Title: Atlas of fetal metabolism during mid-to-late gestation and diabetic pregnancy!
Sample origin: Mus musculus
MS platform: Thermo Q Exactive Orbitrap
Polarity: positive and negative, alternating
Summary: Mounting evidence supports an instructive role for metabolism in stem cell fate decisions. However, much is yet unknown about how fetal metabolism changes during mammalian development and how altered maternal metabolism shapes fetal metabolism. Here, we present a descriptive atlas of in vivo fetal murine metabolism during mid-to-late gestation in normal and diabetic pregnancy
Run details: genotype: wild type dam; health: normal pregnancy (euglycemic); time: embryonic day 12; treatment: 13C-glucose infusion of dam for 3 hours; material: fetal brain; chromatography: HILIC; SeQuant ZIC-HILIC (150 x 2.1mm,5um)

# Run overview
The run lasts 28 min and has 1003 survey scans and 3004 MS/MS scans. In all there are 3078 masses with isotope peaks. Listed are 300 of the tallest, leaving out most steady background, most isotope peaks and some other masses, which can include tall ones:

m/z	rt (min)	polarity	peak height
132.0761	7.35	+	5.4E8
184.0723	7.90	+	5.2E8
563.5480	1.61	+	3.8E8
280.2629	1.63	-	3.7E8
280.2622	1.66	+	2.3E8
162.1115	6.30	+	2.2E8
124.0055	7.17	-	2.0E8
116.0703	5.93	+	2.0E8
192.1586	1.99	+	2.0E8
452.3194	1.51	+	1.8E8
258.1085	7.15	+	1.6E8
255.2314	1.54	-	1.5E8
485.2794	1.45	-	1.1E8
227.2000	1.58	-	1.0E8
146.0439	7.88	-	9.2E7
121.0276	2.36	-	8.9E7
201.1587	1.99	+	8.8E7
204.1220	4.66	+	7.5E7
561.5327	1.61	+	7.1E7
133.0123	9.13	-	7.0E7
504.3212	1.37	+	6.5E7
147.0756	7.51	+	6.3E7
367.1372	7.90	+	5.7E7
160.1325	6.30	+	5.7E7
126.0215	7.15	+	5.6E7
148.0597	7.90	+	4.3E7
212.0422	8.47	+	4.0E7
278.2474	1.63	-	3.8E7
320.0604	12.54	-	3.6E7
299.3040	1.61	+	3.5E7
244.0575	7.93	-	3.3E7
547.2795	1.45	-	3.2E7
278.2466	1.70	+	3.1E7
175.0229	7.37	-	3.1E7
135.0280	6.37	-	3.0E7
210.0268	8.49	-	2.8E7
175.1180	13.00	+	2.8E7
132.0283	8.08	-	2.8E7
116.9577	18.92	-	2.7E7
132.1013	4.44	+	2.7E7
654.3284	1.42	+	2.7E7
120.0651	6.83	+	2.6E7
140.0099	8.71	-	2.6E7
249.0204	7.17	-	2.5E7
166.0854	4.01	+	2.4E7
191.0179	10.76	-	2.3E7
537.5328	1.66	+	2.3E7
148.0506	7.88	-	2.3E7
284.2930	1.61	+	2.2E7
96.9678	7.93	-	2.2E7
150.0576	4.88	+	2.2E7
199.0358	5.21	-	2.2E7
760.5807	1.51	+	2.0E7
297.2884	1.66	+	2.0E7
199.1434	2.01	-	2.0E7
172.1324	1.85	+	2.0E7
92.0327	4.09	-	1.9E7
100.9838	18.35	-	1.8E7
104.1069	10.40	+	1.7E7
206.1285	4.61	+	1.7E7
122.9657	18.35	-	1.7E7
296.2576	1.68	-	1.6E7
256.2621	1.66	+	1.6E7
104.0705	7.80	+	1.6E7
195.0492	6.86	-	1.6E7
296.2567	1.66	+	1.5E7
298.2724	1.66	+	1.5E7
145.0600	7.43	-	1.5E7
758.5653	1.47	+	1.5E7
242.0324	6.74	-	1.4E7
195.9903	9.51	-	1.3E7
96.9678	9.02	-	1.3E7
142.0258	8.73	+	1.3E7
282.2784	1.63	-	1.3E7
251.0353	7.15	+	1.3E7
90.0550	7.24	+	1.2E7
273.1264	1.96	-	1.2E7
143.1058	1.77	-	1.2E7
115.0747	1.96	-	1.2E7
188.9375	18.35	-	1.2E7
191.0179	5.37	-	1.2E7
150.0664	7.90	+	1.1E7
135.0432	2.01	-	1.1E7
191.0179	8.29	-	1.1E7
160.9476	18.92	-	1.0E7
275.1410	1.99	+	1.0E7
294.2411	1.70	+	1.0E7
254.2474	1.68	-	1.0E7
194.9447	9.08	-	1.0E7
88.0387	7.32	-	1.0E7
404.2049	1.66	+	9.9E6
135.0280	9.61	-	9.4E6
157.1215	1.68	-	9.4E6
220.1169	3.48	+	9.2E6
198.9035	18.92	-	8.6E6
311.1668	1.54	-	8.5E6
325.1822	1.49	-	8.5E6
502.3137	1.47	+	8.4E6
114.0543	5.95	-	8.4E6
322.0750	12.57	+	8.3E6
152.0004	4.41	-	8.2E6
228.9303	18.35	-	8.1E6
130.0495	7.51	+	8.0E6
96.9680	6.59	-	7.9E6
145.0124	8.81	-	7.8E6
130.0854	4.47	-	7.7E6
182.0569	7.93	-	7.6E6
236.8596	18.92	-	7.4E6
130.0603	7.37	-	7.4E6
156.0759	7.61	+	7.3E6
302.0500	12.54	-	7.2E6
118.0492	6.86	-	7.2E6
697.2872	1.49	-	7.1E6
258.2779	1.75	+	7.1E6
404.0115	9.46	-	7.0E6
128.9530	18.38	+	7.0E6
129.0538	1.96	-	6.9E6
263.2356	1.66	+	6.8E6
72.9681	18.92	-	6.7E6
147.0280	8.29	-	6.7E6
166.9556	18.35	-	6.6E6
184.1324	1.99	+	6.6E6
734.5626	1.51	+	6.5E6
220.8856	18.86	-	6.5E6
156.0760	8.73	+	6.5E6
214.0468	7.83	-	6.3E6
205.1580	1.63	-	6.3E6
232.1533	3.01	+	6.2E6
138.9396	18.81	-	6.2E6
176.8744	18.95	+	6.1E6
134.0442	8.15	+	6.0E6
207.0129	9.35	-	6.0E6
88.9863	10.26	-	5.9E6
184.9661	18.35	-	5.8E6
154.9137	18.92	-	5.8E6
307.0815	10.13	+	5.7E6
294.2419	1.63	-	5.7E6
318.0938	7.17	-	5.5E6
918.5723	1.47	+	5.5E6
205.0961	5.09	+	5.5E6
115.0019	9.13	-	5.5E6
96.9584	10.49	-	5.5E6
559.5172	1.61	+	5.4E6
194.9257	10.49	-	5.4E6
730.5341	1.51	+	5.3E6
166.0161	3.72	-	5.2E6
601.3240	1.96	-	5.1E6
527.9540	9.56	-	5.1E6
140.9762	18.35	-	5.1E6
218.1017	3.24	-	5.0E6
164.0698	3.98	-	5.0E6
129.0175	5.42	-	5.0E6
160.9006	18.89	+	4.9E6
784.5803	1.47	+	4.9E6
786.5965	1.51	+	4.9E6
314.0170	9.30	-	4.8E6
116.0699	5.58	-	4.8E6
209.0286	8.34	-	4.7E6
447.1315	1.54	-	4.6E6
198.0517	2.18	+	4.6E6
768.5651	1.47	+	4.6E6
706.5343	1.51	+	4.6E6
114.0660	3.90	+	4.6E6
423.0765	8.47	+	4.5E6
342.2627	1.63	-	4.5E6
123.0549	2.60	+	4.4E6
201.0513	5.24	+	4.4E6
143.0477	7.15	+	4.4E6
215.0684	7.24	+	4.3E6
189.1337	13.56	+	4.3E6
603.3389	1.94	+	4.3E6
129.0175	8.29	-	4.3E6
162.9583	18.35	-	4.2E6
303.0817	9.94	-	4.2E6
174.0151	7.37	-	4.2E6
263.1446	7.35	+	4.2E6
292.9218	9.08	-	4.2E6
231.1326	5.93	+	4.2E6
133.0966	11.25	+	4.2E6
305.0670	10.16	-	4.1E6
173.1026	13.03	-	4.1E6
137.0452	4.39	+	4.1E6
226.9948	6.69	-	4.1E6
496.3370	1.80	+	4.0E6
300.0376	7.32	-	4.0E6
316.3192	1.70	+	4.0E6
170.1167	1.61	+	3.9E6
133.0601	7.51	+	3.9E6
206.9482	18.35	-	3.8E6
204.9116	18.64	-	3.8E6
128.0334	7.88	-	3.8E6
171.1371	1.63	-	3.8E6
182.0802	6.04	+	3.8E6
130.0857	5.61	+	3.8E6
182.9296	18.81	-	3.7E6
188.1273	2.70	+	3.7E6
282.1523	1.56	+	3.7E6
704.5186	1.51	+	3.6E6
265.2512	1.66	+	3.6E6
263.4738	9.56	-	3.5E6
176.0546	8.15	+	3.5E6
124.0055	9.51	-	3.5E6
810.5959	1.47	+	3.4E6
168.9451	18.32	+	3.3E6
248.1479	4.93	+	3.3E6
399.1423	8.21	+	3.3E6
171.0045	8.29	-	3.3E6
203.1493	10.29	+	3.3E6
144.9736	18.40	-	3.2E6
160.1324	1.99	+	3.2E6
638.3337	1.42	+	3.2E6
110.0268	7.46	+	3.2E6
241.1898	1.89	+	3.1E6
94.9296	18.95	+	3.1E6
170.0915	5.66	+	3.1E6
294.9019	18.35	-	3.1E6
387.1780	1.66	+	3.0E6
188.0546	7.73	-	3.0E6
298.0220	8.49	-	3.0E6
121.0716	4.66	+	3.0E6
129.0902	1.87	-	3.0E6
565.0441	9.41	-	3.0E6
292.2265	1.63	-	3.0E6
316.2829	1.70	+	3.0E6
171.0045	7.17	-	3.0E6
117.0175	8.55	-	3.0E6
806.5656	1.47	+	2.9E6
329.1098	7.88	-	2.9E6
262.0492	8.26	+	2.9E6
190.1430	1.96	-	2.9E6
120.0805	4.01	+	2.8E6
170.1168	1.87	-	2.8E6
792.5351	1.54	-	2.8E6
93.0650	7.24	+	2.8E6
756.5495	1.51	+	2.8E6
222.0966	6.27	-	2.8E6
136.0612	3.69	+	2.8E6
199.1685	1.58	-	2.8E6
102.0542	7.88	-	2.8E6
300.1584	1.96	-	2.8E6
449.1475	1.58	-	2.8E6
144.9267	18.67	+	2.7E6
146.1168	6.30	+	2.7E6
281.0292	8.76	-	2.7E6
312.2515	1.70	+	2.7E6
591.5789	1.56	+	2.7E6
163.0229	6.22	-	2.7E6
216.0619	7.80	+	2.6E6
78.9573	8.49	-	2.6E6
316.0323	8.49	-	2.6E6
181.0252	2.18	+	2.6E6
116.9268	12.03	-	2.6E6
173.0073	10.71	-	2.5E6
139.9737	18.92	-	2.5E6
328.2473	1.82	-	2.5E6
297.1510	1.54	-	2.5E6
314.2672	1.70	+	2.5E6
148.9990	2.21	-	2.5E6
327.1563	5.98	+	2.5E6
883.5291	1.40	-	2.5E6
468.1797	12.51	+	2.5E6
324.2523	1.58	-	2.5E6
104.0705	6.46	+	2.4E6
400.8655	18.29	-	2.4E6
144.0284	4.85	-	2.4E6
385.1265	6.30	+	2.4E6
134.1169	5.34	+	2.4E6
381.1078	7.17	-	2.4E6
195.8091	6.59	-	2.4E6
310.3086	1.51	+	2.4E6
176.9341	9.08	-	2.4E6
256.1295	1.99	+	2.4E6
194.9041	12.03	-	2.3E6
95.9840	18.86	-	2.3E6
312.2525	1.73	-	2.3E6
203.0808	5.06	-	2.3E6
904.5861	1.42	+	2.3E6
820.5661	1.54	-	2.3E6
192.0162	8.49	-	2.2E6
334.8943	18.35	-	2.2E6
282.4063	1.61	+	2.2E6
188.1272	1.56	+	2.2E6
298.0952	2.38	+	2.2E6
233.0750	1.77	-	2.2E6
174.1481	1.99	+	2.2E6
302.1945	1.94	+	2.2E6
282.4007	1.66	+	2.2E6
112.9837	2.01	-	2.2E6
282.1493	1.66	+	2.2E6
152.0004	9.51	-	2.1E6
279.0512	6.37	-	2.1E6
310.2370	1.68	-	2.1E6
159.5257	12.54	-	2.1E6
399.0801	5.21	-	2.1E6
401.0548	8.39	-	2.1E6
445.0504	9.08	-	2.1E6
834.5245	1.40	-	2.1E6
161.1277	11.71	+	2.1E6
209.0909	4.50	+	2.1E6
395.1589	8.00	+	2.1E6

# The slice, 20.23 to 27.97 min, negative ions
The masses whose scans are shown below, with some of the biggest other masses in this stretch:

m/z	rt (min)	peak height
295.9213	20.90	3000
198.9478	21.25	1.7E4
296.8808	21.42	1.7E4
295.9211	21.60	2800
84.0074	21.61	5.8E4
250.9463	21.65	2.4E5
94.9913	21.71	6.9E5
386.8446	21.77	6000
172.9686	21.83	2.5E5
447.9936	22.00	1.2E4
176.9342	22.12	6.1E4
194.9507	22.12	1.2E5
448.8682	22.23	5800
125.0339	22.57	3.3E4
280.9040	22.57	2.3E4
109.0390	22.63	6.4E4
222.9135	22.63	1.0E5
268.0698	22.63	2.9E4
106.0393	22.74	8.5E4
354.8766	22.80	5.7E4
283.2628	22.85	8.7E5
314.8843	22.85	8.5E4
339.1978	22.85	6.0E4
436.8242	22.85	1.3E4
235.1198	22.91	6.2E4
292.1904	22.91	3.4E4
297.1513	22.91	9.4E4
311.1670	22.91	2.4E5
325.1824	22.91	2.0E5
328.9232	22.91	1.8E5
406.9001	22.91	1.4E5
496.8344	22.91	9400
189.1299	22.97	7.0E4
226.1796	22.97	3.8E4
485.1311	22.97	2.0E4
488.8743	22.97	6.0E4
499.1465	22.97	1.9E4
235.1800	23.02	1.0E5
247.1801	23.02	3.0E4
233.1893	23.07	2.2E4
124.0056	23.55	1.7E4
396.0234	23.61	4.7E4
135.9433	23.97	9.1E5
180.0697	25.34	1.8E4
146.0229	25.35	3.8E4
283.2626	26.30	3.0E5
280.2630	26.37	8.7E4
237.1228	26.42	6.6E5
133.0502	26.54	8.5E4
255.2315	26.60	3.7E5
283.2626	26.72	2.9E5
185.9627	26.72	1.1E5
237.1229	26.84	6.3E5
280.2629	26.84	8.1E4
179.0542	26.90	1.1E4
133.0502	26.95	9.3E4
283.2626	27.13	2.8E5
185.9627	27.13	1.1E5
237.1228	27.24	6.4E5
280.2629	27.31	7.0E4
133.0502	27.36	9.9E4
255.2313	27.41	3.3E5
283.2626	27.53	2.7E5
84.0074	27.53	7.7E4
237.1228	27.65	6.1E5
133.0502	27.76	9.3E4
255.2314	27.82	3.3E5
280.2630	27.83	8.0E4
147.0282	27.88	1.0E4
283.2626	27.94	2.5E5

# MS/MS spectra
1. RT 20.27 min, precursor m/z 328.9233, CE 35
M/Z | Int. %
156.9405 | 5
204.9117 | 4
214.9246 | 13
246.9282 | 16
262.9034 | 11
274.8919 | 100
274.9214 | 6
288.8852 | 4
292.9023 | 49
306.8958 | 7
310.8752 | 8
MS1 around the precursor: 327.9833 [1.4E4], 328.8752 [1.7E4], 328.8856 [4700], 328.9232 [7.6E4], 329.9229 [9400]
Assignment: Likely inorganic or metal-containing ion.

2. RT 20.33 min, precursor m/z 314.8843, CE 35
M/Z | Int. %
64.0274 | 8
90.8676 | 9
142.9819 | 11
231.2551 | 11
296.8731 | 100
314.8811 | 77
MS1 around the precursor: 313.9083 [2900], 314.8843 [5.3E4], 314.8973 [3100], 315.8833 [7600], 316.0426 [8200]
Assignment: Likely inorganic or metal-containing ion.

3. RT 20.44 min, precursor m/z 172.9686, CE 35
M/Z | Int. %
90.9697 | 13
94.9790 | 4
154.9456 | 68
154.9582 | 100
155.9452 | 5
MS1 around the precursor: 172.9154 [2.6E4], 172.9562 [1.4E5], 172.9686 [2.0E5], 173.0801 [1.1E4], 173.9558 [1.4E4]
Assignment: Likely inorganic or metal-containing ion.

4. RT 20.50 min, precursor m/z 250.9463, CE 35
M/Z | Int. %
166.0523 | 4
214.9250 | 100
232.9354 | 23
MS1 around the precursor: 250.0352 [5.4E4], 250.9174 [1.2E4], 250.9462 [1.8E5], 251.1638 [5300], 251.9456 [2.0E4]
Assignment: Likely inorganic or metal-containing ion.

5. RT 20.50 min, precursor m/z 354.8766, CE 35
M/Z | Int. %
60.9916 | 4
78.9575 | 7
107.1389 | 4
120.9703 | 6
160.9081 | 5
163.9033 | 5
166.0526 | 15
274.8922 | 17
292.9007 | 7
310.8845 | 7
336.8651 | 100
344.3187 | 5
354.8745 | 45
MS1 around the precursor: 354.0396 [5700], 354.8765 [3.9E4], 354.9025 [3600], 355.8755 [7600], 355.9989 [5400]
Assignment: Likely inorganic or metal-containing ion.

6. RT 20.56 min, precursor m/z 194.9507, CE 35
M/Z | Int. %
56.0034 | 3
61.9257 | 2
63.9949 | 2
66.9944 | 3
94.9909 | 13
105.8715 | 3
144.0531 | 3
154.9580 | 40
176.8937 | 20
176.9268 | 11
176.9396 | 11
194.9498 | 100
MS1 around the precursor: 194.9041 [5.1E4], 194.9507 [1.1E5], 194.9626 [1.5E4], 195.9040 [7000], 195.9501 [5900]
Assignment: Likely inorganic or metal-containing ion.

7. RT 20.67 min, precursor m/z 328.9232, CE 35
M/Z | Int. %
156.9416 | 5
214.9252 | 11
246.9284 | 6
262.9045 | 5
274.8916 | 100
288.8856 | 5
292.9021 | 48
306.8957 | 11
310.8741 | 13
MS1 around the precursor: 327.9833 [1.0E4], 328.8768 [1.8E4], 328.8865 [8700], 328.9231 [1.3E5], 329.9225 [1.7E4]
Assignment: Likely inorganic or metal-containing ion.

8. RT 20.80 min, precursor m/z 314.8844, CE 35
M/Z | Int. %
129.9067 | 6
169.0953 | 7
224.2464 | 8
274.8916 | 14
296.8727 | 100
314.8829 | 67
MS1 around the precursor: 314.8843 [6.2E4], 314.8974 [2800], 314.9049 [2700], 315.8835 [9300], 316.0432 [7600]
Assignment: Likely inorganic or metal-containing ion. A better scan would help confirm this.

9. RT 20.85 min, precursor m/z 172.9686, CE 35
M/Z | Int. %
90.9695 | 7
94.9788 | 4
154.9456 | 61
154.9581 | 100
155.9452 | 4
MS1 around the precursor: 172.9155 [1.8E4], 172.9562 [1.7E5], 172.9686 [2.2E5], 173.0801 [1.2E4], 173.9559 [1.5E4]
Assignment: Likely inorganic or metal-containing ion. The spectrum may be mixed.

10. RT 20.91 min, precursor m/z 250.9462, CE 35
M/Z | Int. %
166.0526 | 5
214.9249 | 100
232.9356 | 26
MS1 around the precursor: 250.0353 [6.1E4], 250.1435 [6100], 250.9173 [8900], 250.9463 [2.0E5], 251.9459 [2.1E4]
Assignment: Likely inorganic or metal-containing ion.

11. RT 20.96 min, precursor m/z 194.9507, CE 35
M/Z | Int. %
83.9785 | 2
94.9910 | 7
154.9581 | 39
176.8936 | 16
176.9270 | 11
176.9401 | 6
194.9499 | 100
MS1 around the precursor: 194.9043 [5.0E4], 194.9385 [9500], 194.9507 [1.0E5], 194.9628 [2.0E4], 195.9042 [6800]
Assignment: Likely inorganic or metal-containing ion.

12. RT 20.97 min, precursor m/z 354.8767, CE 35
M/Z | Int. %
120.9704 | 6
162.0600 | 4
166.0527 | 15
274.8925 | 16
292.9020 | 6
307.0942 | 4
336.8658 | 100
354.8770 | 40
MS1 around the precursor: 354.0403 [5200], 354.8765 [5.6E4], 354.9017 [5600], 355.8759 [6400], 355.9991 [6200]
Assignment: Likely inorganic or metal-containing ion.

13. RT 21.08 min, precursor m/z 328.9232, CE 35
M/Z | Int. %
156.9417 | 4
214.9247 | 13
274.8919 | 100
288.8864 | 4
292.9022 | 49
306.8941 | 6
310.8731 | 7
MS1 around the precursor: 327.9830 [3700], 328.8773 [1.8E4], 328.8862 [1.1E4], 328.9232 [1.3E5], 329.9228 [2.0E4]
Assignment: Likely inorganic or metal-containing ion.

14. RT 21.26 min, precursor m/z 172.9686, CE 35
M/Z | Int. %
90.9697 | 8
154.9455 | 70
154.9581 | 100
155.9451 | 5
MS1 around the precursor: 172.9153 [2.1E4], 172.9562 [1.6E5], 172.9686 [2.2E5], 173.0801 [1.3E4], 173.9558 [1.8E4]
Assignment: Likely inorganic or metal-containing ion. The spectrum may be mixed.

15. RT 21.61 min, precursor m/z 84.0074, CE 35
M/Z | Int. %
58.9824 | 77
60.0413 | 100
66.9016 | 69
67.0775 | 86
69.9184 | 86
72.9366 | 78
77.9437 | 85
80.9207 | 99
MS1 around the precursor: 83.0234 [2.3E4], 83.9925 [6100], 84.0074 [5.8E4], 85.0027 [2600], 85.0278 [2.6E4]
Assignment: Likely inorganic or metal-containing ion.

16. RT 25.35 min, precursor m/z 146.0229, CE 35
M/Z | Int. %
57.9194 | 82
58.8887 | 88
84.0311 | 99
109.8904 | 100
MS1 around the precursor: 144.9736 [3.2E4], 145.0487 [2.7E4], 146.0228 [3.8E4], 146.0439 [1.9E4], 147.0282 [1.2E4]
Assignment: Likely inorganic or metal-containing ion.

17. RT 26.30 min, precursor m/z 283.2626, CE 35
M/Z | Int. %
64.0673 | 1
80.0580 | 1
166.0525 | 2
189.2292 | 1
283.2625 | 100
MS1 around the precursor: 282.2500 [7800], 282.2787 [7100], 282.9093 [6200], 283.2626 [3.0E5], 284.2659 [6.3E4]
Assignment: Ion formula probably C18H35O2-.

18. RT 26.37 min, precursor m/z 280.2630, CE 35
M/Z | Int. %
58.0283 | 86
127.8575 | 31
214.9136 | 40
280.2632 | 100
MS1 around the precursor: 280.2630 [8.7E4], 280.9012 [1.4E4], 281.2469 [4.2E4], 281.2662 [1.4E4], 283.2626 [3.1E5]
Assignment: Ion formula probably C18H34NO-. Some main peaks are unassigned, so the spectrum may be mixed.

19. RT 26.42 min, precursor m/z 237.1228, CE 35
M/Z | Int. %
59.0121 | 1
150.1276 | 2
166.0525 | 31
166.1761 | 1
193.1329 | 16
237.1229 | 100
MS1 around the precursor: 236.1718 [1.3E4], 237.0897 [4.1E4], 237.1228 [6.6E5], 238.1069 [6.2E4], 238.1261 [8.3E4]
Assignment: Ion formula probably C12H17N2O3-. A better scan would help confirm this.

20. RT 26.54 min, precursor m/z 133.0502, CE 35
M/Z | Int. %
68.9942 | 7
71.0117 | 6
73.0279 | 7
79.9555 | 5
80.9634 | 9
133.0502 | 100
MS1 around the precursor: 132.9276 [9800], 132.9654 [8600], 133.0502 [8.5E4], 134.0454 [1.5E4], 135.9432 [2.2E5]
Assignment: Ion formula probably C5H9O4-.

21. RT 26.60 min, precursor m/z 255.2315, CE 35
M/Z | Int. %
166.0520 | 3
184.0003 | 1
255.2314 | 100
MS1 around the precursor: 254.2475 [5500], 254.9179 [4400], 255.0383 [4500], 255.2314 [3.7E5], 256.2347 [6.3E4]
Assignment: Ion formula probably C16H31O2-. A better scan would help confirm this.

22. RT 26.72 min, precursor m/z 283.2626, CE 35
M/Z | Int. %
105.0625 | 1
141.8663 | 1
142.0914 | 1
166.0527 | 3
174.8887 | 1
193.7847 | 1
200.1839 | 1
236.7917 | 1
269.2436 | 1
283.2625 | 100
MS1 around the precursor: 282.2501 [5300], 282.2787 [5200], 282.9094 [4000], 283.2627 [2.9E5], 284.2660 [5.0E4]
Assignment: Likely formula C18H36O2 ([M-H]-, ion C18H35O2-).

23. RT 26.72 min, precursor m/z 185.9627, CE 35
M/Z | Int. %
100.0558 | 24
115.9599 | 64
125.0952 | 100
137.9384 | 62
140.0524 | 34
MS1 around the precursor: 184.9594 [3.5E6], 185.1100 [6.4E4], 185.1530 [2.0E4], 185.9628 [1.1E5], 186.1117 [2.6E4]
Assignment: Likely inorganic or metal-containing ion. A better scan would help confirm this.

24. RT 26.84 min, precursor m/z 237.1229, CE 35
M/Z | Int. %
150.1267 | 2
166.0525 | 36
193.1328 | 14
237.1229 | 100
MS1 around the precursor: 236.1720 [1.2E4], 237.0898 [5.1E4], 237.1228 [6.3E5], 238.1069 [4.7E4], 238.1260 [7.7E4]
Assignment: Likely formula C12H18N2O3 ([M-H]-, ion C12H17N2O3-).

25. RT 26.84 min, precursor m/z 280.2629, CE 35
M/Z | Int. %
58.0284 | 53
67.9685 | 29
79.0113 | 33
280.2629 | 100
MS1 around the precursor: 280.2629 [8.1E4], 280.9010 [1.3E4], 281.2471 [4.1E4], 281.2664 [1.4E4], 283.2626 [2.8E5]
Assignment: Ion formula probably C18H34NO-.

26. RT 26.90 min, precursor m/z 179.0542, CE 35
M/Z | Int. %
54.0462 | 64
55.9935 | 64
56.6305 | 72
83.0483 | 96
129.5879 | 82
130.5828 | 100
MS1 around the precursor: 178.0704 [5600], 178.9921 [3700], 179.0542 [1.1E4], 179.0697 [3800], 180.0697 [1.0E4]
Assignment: Ion formula probably C6H11O6-. Another ion of the same compound would help confirm this. Some main peaks are unassigned, so the spectrum may be mixed.

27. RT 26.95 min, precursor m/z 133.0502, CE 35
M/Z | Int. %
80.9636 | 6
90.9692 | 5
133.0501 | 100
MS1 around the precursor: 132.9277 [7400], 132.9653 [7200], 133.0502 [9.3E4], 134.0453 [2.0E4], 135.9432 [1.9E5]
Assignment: The ion is C5H9O4-. A better scan would help confirm this.

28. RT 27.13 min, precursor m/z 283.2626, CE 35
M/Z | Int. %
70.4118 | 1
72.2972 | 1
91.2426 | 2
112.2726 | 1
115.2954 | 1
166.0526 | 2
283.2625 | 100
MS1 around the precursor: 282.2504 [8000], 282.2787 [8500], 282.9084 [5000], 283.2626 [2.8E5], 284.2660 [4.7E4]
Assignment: The ion is C18H35O2-. A better scan would help confirm this.

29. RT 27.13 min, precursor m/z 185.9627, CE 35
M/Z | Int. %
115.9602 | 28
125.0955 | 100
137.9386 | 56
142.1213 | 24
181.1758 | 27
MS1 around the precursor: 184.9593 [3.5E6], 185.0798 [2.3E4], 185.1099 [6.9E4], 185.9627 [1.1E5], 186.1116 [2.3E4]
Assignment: Likely inorganic or metal-containing ion. A better scan would help confirm this.

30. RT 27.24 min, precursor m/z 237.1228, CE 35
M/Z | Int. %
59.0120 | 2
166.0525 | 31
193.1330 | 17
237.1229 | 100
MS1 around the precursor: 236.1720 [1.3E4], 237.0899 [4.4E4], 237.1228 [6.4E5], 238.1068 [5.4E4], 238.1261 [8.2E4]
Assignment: Ion formula probably C12H17N2O3-. A better scan would help confirm this.

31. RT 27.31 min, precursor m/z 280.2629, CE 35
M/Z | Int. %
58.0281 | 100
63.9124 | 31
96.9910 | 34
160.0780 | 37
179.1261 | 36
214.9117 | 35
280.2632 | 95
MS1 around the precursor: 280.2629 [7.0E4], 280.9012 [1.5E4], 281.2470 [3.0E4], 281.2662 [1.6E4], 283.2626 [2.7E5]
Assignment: Ion formula probably C18H34NO-. A better scan would help confirm this. Some main peaks are unassigned, so the spectrum may be mixed.

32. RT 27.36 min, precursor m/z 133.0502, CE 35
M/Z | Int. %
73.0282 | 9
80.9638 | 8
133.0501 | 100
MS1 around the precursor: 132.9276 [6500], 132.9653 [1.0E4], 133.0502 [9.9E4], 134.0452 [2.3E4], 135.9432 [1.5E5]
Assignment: Ion formula probably C5H9O4-. A better scan would help confirm this.

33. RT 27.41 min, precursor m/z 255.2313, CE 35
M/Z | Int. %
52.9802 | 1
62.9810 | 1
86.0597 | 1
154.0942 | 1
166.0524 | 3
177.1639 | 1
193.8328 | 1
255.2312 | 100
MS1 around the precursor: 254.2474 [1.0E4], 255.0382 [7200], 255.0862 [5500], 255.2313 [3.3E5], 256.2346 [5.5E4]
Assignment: Ion formula probably C16H31O2-.

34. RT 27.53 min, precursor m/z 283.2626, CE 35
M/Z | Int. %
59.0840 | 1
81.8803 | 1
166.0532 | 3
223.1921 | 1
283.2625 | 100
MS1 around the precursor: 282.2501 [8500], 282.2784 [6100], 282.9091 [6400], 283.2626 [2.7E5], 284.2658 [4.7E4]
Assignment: The ion is C18H35O2-.

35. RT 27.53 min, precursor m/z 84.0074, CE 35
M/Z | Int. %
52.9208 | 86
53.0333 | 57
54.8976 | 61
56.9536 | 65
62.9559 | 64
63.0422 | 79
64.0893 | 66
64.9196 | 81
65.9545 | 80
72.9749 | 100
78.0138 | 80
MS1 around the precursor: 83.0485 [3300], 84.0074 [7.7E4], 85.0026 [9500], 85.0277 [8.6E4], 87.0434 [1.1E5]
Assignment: Likely inorganic or metal-containing ion.

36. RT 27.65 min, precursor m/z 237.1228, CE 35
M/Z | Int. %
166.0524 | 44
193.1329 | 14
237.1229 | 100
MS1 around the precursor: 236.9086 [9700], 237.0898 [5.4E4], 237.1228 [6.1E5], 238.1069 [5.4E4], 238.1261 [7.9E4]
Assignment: Ion formula probably C12H17N2O3-. A better scan would help confirm this.

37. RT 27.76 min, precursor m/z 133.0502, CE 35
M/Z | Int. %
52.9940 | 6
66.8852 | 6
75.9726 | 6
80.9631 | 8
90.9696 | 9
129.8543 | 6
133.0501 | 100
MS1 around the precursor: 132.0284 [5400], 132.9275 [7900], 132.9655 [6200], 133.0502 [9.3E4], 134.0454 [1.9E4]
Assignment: Ion formula probably C5H9O4-.

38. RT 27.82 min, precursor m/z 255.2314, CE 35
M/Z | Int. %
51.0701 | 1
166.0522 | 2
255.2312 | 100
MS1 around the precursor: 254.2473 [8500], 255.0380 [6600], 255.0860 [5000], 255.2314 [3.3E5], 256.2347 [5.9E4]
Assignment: Ion formula probably C16H31O2-. A better scan would help confirm this.

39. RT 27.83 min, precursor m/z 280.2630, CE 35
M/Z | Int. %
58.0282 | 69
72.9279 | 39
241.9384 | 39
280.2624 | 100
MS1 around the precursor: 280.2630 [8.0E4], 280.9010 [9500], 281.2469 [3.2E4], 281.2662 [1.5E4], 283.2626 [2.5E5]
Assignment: Ion formula probably C18H34NO-.

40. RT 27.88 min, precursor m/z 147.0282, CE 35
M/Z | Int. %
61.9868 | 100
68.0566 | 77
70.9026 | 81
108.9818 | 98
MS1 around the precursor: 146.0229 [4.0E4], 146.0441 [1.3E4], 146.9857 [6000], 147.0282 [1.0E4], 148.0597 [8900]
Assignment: Likely inorganic or metal-containing ion. The spectrum may be mixed.

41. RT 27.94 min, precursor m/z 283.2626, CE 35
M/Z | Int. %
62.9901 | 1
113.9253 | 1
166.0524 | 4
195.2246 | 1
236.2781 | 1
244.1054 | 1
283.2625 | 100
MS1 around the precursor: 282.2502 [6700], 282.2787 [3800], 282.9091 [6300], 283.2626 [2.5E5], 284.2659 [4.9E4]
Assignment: Ion formula probably C18H35O2-.

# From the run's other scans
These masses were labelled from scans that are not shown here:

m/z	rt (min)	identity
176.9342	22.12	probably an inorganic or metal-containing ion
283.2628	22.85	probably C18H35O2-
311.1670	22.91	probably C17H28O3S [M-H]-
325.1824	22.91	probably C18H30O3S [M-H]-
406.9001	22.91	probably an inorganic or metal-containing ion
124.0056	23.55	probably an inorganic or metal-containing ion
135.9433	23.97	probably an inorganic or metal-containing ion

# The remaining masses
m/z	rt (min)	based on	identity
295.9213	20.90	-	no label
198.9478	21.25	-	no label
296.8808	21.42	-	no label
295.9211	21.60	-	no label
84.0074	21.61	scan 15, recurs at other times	probably an inorganic or metal-containing ion (perhaps background, or a peak's tail)
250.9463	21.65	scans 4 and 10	probably an inorganic or metal-containing ion
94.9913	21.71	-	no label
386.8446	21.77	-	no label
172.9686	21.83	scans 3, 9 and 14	probably an inorganic or metal-containing ion
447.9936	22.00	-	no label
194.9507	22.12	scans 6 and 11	probably an inorganic or metal-containing ion
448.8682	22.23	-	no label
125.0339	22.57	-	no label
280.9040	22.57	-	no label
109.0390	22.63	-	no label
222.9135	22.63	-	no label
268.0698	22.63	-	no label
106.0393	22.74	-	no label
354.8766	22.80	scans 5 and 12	probably an inorganic or metal-containing ion
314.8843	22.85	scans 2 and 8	probably an inorganic or metal-containing ion
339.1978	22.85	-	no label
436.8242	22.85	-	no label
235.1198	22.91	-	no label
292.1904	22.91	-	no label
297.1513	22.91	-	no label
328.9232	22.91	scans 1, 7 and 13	probably an inorganic or metal-containing ion
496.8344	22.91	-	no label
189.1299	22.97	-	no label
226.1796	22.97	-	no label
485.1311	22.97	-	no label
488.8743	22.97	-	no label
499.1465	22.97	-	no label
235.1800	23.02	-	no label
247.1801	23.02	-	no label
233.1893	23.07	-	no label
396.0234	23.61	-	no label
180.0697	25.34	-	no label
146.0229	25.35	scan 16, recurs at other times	probably an inorganic or metal-containing ion (perhaps background, or a peak's tail)
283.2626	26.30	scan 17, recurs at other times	tentatively C18H35O2- (perhaps background, or a peak's tail)
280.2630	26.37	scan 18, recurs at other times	tentatively C18H34NO- (the spectrum may be mixed) (perhaps background, or a peak's tail)
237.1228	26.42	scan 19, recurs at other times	tentatively C12H17N2O3- (perhaps background, or a peak's tail)
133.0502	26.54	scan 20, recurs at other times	tentatively C5H9O4- (perhaps background, or a peak's tail)
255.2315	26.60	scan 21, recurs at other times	tentatively C16H31O2- (perhaps background, or a peak's tail)
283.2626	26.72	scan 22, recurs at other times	probably C18H36O2 [M-H]- (perhaps background, or a peak's tail)
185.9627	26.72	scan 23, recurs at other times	probably an inorganic or metal-containing ion (perhaps background, or a peak's tail)
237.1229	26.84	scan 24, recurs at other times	probably C12H18N2O3 [M-H]- (perhaps background, or a peak's tail)
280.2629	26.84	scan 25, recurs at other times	tentatively C18H34NO- (perhaps background, or a peak's tail)
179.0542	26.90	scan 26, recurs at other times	tentatively C6H11O6- (the spectrum may be mixed) (perhaps background, or a peak's tail)
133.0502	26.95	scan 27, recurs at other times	probably C5H9O4- (perhaps background, or a peak's tail)
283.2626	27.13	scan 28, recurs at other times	probably C18H35O2- (perhaps background, or a peak's tail)
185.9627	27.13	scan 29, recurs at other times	probably an inorganic or metal-containing ion (perhaps background, or a peak's tail)
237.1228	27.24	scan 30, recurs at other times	tentatively C12H17N2O3- (perhaps background, or a peak's tail)
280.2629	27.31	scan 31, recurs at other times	tentatively C18H34NO- (the spectrum may be mixed) (perhaps background, or a peak's tail)
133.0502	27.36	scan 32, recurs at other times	tentatively C5H9O4- (perhaps background, or a peak's tail)
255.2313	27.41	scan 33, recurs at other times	tentatively C16H31O2- (perhaps background, or a peak's tail)
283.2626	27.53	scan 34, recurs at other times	probably C18H35O2- (perhaps background, or a peak's tail)
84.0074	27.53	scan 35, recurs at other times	probably an inorganic or metal-containing ion (perhaps background, or a peak's tail)
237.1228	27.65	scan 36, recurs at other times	tentatively C12H17N2O3- (perhaps background, or a peak's tail)
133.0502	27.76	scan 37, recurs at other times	tentatively C5H9O4- (perhaps background, or a peak's tail)
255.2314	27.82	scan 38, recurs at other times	tentatively C16H31O2- (perhaps background, or a peak's tail)
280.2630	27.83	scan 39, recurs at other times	tentatively C18H34NO- (perhaps background, or a peak's tail)
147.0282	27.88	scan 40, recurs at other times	probably an inorganic or metal-containing ion (perhaps background, or a peak's tail)
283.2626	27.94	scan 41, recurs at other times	tentatively C18H35O2- (perhaps background, or a peak's tail)